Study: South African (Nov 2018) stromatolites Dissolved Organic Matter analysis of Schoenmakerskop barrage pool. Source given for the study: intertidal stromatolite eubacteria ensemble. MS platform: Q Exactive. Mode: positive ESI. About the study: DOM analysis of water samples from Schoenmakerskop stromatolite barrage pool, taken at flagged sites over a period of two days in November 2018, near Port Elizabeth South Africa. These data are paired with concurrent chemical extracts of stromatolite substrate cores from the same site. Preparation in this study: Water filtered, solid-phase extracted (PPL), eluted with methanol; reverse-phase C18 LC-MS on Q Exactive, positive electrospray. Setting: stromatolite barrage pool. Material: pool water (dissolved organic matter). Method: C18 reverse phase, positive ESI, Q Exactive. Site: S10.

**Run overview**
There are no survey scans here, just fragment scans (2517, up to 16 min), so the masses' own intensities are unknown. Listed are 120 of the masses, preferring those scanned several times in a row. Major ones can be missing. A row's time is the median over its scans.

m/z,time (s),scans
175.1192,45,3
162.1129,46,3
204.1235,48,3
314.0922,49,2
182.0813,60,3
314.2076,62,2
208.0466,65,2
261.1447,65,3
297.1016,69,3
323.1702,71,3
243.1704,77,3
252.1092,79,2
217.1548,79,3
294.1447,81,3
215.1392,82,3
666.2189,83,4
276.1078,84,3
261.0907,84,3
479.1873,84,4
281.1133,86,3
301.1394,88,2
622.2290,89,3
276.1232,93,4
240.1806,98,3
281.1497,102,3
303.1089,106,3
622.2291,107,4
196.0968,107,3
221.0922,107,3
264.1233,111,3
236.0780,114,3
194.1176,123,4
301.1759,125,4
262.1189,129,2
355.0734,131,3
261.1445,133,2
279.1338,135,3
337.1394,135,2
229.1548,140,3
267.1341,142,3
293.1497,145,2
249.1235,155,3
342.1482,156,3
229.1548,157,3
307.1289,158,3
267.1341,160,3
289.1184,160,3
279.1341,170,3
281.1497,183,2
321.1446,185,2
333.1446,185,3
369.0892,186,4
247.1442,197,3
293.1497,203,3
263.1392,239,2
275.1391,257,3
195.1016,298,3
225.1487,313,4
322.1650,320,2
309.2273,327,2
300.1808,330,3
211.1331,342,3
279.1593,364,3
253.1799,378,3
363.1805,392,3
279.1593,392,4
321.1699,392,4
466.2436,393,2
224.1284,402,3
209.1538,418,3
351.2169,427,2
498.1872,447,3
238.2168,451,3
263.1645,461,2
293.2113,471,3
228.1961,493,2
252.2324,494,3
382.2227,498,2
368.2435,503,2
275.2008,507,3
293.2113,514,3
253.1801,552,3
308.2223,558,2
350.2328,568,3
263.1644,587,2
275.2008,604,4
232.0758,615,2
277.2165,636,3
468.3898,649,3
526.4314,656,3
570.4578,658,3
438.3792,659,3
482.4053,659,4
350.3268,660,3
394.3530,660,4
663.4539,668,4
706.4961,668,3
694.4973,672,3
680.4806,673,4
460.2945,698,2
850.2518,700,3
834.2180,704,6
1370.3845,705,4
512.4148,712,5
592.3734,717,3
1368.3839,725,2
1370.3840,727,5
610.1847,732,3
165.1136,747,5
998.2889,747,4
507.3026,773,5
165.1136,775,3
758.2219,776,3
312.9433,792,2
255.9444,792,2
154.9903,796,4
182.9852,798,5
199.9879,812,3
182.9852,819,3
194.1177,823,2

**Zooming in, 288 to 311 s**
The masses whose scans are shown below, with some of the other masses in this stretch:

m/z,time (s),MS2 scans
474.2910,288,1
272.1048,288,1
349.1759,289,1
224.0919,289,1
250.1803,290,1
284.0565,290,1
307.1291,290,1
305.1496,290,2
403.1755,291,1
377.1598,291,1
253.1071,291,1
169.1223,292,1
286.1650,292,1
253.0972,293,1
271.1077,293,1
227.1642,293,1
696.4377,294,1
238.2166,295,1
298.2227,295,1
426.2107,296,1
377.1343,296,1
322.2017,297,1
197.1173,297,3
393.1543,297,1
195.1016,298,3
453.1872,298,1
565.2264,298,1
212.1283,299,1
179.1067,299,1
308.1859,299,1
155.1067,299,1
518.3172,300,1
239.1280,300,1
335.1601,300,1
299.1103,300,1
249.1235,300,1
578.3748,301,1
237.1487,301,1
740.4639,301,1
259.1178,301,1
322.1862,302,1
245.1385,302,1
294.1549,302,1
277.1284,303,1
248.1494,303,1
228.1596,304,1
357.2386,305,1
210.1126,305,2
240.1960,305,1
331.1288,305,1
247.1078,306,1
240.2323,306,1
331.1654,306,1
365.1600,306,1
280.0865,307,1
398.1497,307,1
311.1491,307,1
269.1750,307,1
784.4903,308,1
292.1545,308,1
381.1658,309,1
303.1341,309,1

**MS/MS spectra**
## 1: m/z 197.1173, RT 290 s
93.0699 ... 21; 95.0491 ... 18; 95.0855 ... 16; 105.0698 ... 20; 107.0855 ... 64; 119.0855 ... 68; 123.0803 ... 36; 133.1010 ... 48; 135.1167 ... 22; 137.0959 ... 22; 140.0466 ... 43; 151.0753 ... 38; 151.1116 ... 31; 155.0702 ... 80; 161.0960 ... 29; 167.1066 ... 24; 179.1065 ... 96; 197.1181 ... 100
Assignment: Neutral losses: H2O to 179.1065, C3H6 to 155.0702, C2H6O to 151.0753, CH2O2 + H2O to 133.1010. Fragments with one fitting formula: 155.0702 C8H11O3+, 151.1116 C10H15O+, 137.0959 C9H13O+, 135.1167 C10H15+, 133.1010 C10H13+, 123.0803 C8H11O+, 119.0855 C9H11+, 107.0855 C8H11+, 105.0698 C8H9+, 95.0855 C7H11+, 95.0491 C6H7O+, 93.0699 C7H9+. No formula scored well. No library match.

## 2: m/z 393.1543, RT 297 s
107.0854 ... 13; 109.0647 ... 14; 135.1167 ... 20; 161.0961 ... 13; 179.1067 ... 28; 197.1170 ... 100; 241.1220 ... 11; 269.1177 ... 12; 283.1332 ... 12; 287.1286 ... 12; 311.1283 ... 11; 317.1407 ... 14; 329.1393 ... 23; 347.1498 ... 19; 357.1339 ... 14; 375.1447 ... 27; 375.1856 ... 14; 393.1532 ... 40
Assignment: C20H25O8+; most likely C20H24O8 as [M+H]+. No structure assigned.
Peaks:
  107.0854 C8H11+
  109.0647 C7H9O+
  135.1167 C10H15+
  161.0961 C11H13O+
  179.1067 C11H15O2+
  197.1170 C11H17O3+
  241.1220 C16H17O2+
  269.1177 C17H17O3+
  283.1332 C18H19O3+
  287.1286 C17H19O4+
  311.1283 C19H19O4+
  329.1393 C19H21O5+
  347.1498 C19H23O6+
  357.1339 C20H21O6+
  375.1447 C20H23O7+
  393.1532 precursor

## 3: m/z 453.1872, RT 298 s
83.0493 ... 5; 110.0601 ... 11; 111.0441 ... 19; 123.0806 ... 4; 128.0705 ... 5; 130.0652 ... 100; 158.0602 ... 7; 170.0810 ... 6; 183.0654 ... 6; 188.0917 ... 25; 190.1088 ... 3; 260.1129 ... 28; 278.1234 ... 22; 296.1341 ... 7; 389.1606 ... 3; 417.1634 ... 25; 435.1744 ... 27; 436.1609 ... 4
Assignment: Ion C21H29N2O9+; neutral C21H28N2O9, RDBE 9; structure open.
Peaks:
  83.0493 C5H7O+
  110.0601 C6H8NO+
  111.0441 C6H7O2+
  128.0705 C6H10NO2+
  130.0652 C9H8N+
  158.0602 C10H8NO+
  170.0810 C8H12NO3+
  183.0654 C9H11O4+
  188.0917 C8H14NO4+
  260.1129 C11H18NO6+
  278.1234 C11H20NO7+
  296.1341 C11H22NO8+

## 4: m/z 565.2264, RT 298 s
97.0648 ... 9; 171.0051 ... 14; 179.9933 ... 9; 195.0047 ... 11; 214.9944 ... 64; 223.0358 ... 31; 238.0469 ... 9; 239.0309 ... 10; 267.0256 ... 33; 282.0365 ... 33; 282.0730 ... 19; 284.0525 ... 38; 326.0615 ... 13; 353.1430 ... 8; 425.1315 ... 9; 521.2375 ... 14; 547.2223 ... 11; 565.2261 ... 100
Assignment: Tentative composition C25H37N6O5S2+.
Peaks:
  97.0648 C6H9O+
  171.0051 C6H7N2S2+
  195.0047 C8H7N2S2+
  238.0469 C10H12N3S2+
  282.0730 C12H16N3OS2+
  425.1315 C18H25N4O4S2+
  521.2375 C24H37N6O3S2+
  565.2261 precursor

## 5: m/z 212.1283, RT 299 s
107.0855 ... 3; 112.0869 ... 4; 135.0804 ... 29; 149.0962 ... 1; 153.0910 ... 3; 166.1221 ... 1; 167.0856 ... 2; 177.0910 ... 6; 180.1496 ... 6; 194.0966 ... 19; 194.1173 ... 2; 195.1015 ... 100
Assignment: Composition C11H18NO3+; not identified further.
Peaks:
  135.0804 C9H11O+
  177.0910 C11H13O2+
  195.1015 C11H15O3+

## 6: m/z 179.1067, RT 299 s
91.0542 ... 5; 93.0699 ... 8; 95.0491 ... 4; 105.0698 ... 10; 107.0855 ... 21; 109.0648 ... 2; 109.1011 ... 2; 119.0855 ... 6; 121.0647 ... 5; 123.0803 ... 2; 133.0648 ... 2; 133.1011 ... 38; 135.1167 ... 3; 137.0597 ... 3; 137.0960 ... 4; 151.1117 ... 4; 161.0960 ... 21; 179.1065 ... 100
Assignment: Composition C11H15O2+; not identified further.
Peaks:
  91.0542 C7H7+
  93.0699 C7H9+
  95.0491 C6H7O+
  105.0698 C8H9+
  107.0855 C8H11+
  109.0648 C7H9O+
  109.1011 C8H13+
  119.0855 C9H11+
  121.0647 C8H9O+
  123.0803 C8H11O+
  133.0648 C9H9O+
  133.1011 C10H13+
  135.1167 C10H15+
  137.0597 C8H9O2+
  137.0960 C9H13O+
  151.1117 C10H15O+
  161.0960 C11H13O+
  179.1065 precursor

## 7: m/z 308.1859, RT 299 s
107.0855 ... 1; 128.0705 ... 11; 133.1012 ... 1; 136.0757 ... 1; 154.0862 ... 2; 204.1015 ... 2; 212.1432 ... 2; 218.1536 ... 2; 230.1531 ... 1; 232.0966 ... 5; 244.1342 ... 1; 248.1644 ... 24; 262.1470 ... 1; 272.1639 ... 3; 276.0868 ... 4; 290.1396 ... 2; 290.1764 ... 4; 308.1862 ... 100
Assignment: C17H26NO4+; most likely C17H25NO4 as [M+H]+. No structure assigned.
Peaks:
  107.0855 C8H11+
  128.0705 C6H10NO2+
  133.1012 C10H13+
  136.0757 C8H10NO+
  154.0862 C8H12NO2+
  204.1015 C12H14NO2+
  212.1432 C15H18N+
  218.1536 C14H20NO+
  230.1531 C15H20NO+
  248.1644 C15H22NO2+
  272.1639 C17H22NO2+
  308.1862 precursor

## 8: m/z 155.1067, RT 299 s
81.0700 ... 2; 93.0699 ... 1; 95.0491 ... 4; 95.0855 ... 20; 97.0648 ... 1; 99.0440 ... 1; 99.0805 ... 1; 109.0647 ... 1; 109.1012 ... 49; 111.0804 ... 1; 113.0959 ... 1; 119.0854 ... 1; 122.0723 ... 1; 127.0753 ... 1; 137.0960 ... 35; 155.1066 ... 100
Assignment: C9H15O2+; most likely C9H14O2 as [M+H]+. No structure assigned.
Peaks:
  95.0491 C6H7O+
  95.0855 C7H11+
  109.1012 C8H13+
  137.0960 C9H13O+
  155.1066 precursor
Ranked candidates for C9H14O2 [M+H]+:
  2-nonen-4-olide, CCCCCC1C=CC(=O)O1, p=0.43
  2-butan-2-yl-2,3-dihydropyran-6-one, CCC(C)C1CC=CC(=O)O1, p=0.05
  2-butyl-3-methyl-2H-furan-5-one, CCCCC1OC(=O)C=C1C, p=0.03
  something else, p=0.49

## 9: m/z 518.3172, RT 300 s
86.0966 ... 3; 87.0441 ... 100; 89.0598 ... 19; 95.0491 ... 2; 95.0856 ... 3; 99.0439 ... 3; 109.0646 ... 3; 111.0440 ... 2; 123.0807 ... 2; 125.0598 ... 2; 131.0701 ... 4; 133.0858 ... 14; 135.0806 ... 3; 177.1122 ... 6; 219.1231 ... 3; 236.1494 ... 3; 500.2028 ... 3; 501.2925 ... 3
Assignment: C22H48NO12+; most likely C22H44O12 as [M+NH4]+. No structure assigned. Likely class: Carboxylic acids and derivatives.
Peaks:
  87.0441 C4H7O2+
  89.0598 C4H9O2+
  133.0858 C6H13O3+
  177.1122 C8H17O4+
Ranked candidates for C22H44O12 [M+NH4]+:
  CC(=O)OCCOCCOCCOCCOCCOCCOCCOCCOCCOCCO (in silico), p=0.21
  COC(=O)CCOCCOCCOCCOCCOCCOCCOCCOCCOCCO, p=0.03
  something else, p=0.76

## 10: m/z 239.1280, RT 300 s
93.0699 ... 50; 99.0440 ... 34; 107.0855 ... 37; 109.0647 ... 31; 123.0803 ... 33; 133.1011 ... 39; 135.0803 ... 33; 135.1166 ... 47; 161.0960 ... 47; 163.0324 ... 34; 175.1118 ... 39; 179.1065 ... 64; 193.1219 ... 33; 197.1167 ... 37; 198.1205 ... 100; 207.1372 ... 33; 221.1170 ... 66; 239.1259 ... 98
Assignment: Neutral losses: H2O to 221.1170, C2H4O2 to 179.1065, CH2O2 + H2O to 175.1118, C6H10O4 to 93.0699. Fragments with one fitting formula: 135.1166 C10H15+, 135.0803 C9H11O+, 133.1011 C10H13+, 123.0803 C8H11O+, 109.0647 C7H9O+, 107.0855 C8H11+, 99.0440 C5H7O2+, 93.0699 C7H9+. No formula scored well. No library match.

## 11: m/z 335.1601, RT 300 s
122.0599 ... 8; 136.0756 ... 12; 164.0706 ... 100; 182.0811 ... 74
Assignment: Composition C17H23N2O5+; not identified further.
Peaks:
  122.0599 C7H8NO+
  136.0756 C8H10NO+
  164.0706 C9H10NO2+
  182.0811 C9H12NO3+
Ranked candidates for C17H22N2O5 [M+H]+:
  CC(=O)c1c(C)[nH]c(C(=O)N2CC3COCCC3(C(=O)O)C2)c1C, p=0.34
  something else, p=0.66

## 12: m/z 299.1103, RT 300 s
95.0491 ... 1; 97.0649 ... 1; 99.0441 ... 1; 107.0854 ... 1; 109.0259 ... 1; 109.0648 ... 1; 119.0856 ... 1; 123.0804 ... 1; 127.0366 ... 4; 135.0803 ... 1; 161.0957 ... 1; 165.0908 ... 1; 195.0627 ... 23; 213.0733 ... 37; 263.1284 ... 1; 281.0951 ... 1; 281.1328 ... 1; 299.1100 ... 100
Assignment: C12H20NaO7+; most likely C12H20O7 as [M+Na]+. No structure assigned.
Peaks:
  127.0366 C4H8NaO3+
  195.0627 C8H12NaO4+
  213.0733 C8H14NaO5+
  299.1100 precursor
Ranked candidates for C12H20O7 [M+Na]+:
  3R-[3R-(3R-Hydroxybutyryloxy)-butyryloxy)buteric acid, CC(O)CC(=O)OC(C)CC(=O)OC(C)CC(=O)O, p=0.49
  something else, p=0.51

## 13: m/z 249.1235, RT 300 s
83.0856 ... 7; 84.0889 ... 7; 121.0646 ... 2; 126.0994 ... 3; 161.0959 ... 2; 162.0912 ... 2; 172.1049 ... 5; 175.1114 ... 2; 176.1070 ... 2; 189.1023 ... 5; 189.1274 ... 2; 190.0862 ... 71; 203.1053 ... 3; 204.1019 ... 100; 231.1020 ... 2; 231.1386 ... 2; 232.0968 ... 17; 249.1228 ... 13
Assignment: C13H17N2O3+; most likely C13H16N2O3 as [M+H]+. No structure assigned.
Peaks:
  83.0856 C6H11+
  189.1023 C11H13N2O+
  190.0862 C11H12NO2+
  204.1019 C12H14NO2+
  232.0968 C13H14NO3+
  249.1228 precursor
Ranked candidates for C13H16N2O3 [M+H]+:
  2-(5-methoxy-1,3-dimethyl-2-oxoindol-3-yl)acetamide, COc1ccc2c(c1)C(C)(CC(N)=O)C(=O)N2C, p=0.30
  something else, p=0.70

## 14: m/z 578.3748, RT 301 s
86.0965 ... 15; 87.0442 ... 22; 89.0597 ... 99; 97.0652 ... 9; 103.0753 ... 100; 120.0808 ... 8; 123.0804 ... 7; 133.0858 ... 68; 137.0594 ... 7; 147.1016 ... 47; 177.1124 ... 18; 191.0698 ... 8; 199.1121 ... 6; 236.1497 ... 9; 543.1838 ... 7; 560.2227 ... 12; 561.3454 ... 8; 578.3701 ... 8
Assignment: [M+NH4]+ of C25H52O13; best candidate, uncertain: COCCOCCOCCOCCOCCOCCOCCOCCOCCOCCOCCOCCO. Likely class: Organooxygen compounds.
Peaks:
  87.0442 C4H7O2+
  89.0597 C4H9O2+
  97.0652 C6H9O+
  103.0753 C5H11O2+
  123.0804 C8H11O+
  133.0858 C6H13O3+
  137.0594 C8H9O2+
  147.1016 C7H15O3+
  177.1124 C8H17O4+
  191.0698 C11H11O3+
  199.1121 C14H15O+
  236.1497 C10H22NO5+
  578.3701 precursor
Ranked candidates for C25H52O13 [M+NH4]+:
  COCCOCCOCCOCCOCCOCCOCCOCCOCCOCCOCCOCCO, p=0.65
  something else, p=0.35

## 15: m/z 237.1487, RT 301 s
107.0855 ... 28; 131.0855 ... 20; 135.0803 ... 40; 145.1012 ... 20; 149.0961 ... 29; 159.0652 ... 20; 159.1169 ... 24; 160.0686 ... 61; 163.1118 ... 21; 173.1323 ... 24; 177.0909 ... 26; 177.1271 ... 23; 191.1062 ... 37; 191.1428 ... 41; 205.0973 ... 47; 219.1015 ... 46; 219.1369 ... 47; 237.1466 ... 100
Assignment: Neutral losses: H2O to 219.1369, CH2O2 to 191.1428, C2H6O to 191.1062, CH2O2 + H2O to 173.1323. Fragments with one fitting formula: 173.1323 C13H17+, 163.1118 C11H15O+, 159.1169 C12H15+, 149.0961 C10H13O+, 145.1012 C11H13+, 135.0803 C9H11O+, 131.0855 C10H11+, 107.0855 C8H11+. No formula scored well. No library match.

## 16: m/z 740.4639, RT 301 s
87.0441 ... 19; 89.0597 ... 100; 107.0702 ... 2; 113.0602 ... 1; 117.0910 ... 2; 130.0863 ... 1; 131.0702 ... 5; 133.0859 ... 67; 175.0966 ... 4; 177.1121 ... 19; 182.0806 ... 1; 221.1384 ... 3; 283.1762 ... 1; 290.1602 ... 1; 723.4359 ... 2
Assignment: Likely HO-PEG16-OH, OCCOCCOCCOCCOCCOCCOCCOCCOCCOCCOCCOCCOCCOCCOCCOCCO (C32H66O17, [M+NH4]+). Likely class: Organooxygen compounds.
Peaks:
  87.0441 C4H7O2+
  89.0597 C4H9O2+ (piece *CCOCCO)
  131.0702 C6H11O3+
  133.0859 C6H13O3+ (piece *CCOCCOCCO)
  177.1121 C8H17O4+ (piece *CCOCCOCCOCCO)
Ranked candidates for C32H66O17 [M+NH4]+:
  HO-PEG16-OH, OCCOCCOCCOCCOCCOCCOCCOCCOCCOCCOCCOCCOCCOCCOCCOCCO, p=0.84
  something else, p=0.16

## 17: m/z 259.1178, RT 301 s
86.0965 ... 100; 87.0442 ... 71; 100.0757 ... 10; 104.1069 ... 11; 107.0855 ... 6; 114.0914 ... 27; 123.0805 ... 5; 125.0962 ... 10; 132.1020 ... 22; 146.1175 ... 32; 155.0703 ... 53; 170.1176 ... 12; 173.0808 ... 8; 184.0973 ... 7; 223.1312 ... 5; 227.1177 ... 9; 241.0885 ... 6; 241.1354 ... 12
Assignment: Fragments with one fitting formula: 173.0808 C8H13O4+, 155.0703 C8H11O3+, 125.0962 C8H13O+, 123.0805 C8H11O+, 114.0914 C6H12NO+, 107.0855 C8H11+, 104.1069 C5H14NO+, 100.0757 C5H10NO+, 87.0442 C4H7O2+, 86.0965 C5H12N+. Often a marker: 86.0965 (leucine or isoleucine immonium); isomers are possible. No formula scored well. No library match.

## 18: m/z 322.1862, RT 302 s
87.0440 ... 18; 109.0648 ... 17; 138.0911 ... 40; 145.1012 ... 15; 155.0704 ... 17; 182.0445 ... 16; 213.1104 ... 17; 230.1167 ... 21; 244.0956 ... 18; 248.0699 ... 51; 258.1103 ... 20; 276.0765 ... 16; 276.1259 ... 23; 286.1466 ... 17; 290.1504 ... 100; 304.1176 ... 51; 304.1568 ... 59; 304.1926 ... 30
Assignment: Tentative composition C14H28NO7+. The call may need more than this one scan.

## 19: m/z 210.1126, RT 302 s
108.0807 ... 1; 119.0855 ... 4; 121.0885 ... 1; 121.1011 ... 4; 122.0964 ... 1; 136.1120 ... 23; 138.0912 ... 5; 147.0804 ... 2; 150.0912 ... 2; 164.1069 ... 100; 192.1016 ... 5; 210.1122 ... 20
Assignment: C11H16NO3+; most likely C11H15NO3 as [M+H]+. No structure assigned.
Peaks:
  119.0855 C9H11+
  136.1120 C9H14N+
  138.0912 C8H12NO+
  164.1069 C10H14NO+
  192.1016 C11H14NO2+
  210.1122 precursor

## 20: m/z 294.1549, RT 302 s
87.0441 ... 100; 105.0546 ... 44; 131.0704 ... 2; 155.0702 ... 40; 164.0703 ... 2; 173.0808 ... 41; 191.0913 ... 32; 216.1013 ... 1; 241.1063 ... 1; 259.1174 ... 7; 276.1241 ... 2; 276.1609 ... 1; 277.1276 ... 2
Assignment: Comes out with scan 12, and the two masses fit one molecule, C12H20O7, as [M+Na]+ there and [M+NH4]+ here. [M+NH4]+ of C12H20O7; best candidate, uncertain: 3R-[3R-(3R-Hydroxybutyryloxy)-butyryloxy)buteric acid, CC(O)CC(=O)OC(C)CC(=O)OC(C)CC(=O)O. Likely class: Carboxylic acids and derivatives.
Peaks:
  87.0441 C4H7O2+
  105.0546 C4H9O3+
  155.0702 C8H11O3+
  173.0808 C8H13O4+
  191.0913 C8H15O5+
  259.1174 C12H19O6+
Ranked candidates for C12H20O7 [M+NH4]+:
  3R-[3R-(3R-Hydroxybutyryloxy)-butyryloxy)buteric acid, CC(O)CC(=O)OC(C)CC(=O)OC(C)CC(=O)O, p=0.70
  something else, p=0.30

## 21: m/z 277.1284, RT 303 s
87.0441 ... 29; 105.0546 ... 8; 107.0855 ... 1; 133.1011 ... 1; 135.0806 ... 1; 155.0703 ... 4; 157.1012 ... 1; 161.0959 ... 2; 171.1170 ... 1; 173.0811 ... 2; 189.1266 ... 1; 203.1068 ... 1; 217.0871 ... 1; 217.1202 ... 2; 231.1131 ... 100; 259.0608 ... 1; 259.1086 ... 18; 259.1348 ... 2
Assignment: Elutes with scan 20, and together they fit one molecule, C12H20O7, as [M+NH4]+ there and [M+H]+ here. So this ion is probably C12H21O7+.

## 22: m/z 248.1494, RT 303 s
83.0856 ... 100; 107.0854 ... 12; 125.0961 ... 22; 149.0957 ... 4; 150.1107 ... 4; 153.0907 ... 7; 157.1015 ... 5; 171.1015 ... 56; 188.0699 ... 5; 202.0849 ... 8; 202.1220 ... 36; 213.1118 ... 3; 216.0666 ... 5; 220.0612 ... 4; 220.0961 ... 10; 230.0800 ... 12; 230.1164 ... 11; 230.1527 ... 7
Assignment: C11H22NO5+; most likely C11H18O5 as [M+NH4]+. No structure assigned.
Peaks:
  83.0856 C6H11+
  107.0854 C8H11+
  125.0961 C8H13O+
  153.0907 C9H13O2+
  171.1015 C9H15O3+

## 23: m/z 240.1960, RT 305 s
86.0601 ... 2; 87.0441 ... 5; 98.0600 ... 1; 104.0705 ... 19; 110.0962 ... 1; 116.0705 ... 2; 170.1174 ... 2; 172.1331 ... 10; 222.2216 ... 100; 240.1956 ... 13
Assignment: C14H26NO2+; most likely C14H25NO2 as [M+H]+. No structure assigned. Much of the strong signal is not assigned to this ion.

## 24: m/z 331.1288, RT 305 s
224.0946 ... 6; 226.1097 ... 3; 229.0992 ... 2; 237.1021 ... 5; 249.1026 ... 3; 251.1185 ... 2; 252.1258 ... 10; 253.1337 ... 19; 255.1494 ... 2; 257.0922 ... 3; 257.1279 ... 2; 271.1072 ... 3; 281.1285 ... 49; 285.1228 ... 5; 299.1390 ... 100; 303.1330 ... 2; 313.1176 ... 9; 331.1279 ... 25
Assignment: Composition C17H19N2O5+; not identified further. This scan alone may not settle the call.

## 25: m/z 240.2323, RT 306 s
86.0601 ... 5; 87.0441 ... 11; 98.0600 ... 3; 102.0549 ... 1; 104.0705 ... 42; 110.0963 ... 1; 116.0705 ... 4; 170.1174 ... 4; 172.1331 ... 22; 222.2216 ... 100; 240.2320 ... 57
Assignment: Tentative composition C15H30NO+.
Peaks:
  86.0601 C4H8NO+
  222.2216 C15H28N+
  240.2320 precursor

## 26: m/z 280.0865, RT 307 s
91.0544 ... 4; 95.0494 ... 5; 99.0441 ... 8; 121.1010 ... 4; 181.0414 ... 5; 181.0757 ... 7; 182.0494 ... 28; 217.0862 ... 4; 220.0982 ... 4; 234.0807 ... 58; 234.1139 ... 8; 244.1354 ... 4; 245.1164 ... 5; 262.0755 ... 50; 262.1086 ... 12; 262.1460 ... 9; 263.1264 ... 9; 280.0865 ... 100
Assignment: C11H14N5O2S+; most likely C11H13N5O2S as [M+H]+. No structure assigned. Likely class: Imidazopyrimidines.
Peaks:
  91.0544 C7H7+
  95.0494 C6H7O+
  99.0441 C5H7O2+
  182.0494 C6H8N5S+
  234.0807 C10H12N5S+
  262.0755 C11H12N5OS+
  280.0865 precursor
Ranked candidates for C11H13N5O2S [M+H]+:
  CSc1nc(NCC=C(C)C(=O)O)c2[nH]cnc2n1 (in silico), p=0.22
  something else, p=0.78

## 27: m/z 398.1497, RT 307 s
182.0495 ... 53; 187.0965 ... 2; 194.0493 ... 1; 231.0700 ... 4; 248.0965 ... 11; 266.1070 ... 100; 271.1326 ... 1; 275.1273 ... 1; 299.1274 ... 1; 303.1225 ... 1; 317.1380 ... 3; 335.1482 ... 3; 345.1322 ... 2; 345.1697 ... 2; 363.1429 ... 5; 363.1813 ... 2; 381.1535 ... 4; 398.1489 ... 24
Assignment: Likely 2-Methylthioribosyl-trans-zeatin, CSc1nc(NCC=C(C)CO)c2ncn(C3OC(CO)C(O)C3O)c2n1 (C16H23N5O5S, [M+H]+).
Peaks:
  182.0495 C6H8N5S+
  248.0965 C11H14N5S+
  266.1070 C11H16N5OS+ (piece *n1cnc2c(NCC=C(C)CO)nc(SC)nc21)
  398.1489 precursor
Ranked candidates for C16H23N5O5S [M+H]+:
  2-Methylthioribosyl-trans-zeatin, CSc1nc(NCC=C(C)CO)c2ncn(C3OC(CO)C(O)C3O)c2n1, p=0.70
  something else, p=0.30

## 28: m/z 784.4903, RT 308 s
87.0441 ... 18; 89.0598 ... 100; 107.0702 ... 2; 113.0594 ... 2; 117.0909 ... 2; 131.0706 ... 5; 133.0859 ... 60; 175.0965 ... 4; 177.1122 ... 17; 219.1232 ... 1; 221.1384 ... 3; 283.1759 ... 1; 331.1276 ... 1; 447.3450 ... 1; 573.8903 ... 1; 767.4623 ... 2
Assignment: Likely HO-PEG17-OH, OCCOCCOCCOCCOCCOCCOCCOCCOCCOCCOCCOCCOCCOCCOCCOCCOCCO (C34H70O18, [M+NH4]+). Likely class: Organooxygen compounds.
Peaks:
  87.0441 C4H7O2+
  89.0598 C4H9O2+ (piece *CCOCCO)
  131.0706 C6H11O3+
  133.0859 C6H13O3+ (piece *CCOCCOCCO)
  175.0965 C8H15O4+
  177.1122 C8H17O4+ (piece *CCOCCOCCOCCO)
Ranked candidates for C34H70O18 [M+NH4]+:
  HO-PEG17-OH, OCCOCCOCCOCCOCCOCCOCCOCCOCCOCCOCCOCCOCCOCCOCCOCCOCCO, p=0.87
  something else, p=0.13

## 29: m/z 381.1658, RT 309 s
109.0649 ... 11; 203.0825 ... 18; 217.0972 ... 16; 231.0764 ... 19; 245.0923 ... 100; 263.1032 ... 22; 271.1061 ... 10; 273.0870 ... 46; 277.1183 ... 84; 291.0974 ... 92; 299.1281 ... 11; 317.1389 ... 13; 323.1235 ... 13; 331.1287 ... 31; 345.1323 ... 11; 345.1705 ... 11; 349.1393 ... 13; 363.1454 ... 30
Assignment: Tentative composition C18H25N2O7+.
Peaks:
  109.0649 C7H9O+
  217.0972 C12H13N2O2+
  231.0764 C12H11N2O3+
  245.0923 C13H13N2O3+
  263.1032 C13H15N2O4+
  277.1183 C14H17N2O4+
  291.0974 C14H15N2O5+
  323.1235 C15H19N2O6+
  331.1287 C17H19N2O5+
  349.1393 C17H21N2O6+

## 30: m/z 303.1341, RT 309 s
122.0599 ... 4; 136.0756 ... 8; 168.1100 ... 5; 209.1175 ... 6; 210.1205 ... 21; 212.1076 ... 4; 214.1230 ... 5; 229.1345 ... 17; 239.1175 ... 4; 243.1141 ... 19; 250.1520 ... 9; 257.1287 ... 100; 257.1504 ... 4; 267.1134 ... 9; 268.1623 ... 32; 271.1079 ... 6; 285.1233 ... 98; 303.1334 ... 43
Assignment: Tentative composition C16H19N2O4+.
Peaks:
  136.0756 C8H10NO+
  209.1175 C12H17O3+
  212.1076 C14H14NO+
  214.1230 C14H16NO+
  229.1345 C14H17N2O+
  239.1175 C15H15N2O+
  257.1287 C15H17N2O2+
  267.1134 C16H15N2O2+
  271.1079 C15H15N2O3+
  285.1233 C16H17N2O3+
  303.1334 precursor

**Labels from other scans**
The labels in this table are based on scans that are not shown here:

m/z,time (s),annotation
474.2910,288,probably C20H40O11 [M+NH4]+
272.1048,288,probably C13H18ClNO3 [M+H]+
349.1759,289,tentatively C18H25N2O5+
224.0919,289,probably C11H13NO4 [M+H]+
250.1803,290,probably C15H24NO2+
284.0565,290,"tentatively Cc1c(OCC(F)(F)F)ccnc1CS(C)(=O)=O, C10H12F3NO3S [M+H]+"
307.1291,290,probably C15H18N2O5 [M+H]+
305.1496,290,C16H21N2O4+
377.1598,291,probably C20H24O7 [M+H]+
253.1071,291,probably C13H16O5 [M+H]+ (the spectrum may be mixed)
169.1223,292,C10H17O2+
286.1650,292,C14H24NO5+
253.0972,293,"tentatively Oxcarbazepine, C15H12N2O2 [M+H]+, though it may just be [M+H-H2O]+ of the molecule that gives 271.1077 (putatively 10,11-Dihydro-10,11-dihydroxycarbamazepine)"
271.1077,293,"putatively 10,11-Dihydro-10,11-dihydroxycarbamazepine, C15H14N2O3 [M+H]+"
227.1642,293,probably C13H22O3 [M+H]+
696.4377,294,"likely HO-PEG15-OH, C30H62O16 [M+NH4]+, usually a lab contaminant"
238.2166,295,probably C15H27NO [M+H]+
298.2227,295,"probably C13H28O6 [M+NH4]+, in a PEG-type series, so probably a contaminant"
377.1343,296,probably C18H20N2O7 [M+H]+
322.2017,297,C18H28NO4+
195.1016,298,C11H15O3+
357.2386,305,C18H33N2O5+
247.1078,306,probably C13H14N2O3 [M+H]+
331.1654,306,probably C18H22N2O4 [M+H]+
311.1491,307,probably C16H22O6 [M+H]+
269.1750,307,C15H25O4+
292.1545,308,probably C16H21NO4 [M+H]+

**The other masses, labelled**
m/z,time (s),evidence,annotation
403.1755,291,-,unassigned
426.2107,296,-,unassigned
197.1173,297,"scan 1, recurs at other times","unassigned (perhaps background, or a peak's tail)"
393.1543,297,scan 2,probably C20H24O8 [M+H]+
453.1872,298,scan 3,C21H29N2O9+
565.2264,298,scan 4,tentatively C25H37N6O5S2+
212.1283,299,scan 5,C11H18NO3+
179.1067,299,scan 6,C11H15O2+
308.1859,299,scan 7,probably C17H25NO4 [M+H]+
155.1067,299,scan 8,probably C9H14O2 [M+H]+
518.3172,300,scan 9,probably C22H44O12 [M+NH4]+
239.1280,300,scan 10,unassigned
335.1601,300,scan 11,C17H23N2O5+
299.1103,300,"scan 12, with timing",probably [M+Na]+ of the molecule that gives 294.1549 (C12H20O7)
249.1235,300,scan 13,probably C13H16N2O3 [M+H]+
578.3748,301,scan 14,"tentatively COCCOCCOCCOCCOCCOCCOCCOCCOCCOCCOCCOCCO, C25H52O13 [M+NH4]+, usually a lab contaminant"
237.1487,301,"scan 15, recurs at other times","unassigned (perhaps background, or a peak's tail)"
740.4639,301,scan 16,"likely HO-PEG16-OH, C32H66O17 [M+NH4]+, usually a lab contaminant"
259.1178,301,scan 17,unassigned
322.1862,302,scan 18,tentatively C14H28NO7+
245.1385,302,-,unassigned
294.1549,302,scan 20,"tentatively 3R-[3R-(3R-Hydroxybutyryloxy)-butyryloxy)buteric acid, C12H20O7 [M+NH4]+"
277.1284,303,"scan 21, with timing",probably [M+H]+ of the molecule that gives 294.1549 (C12H20O7)
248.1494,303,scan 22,probably C11H18O5 [M+NH4]+
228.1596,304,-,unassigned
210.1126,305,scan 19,probably C11H15NO3 [M+H]+
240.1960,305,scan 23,probably C14H25NO2 [M+H]+ (the spectrum may be mixed)
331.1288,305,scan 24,probably C17H19N2O5+
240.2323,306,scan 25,tentatively C15H30NO+
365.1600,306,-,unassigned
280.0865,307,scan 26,probably C11H13N5O2S [M+H]+
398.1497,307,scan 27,"likely 2-Methylthioribosyl-trans-zeatin, C16H23N5O5S [M+H]+"
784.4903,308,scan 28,"likely HO-PEG17-OH, C34H70O18 [M+NH4]+, usually a lab contaminant"
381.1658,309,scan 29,tentatively C18H25N2O7+
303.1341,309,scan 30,tentatively C16H19N2O4+

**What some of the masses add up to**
- At 302 s, 3 masses probably come from one molecule, tentatively 3R-[3R-(3R-Hydroxybutyryloxy)-butyryloxy)buteric acid (C12H20O7): 294.1549 [M+NH4]+, 277.1284 [M+H]+ and 299.1103 [M+Na]+.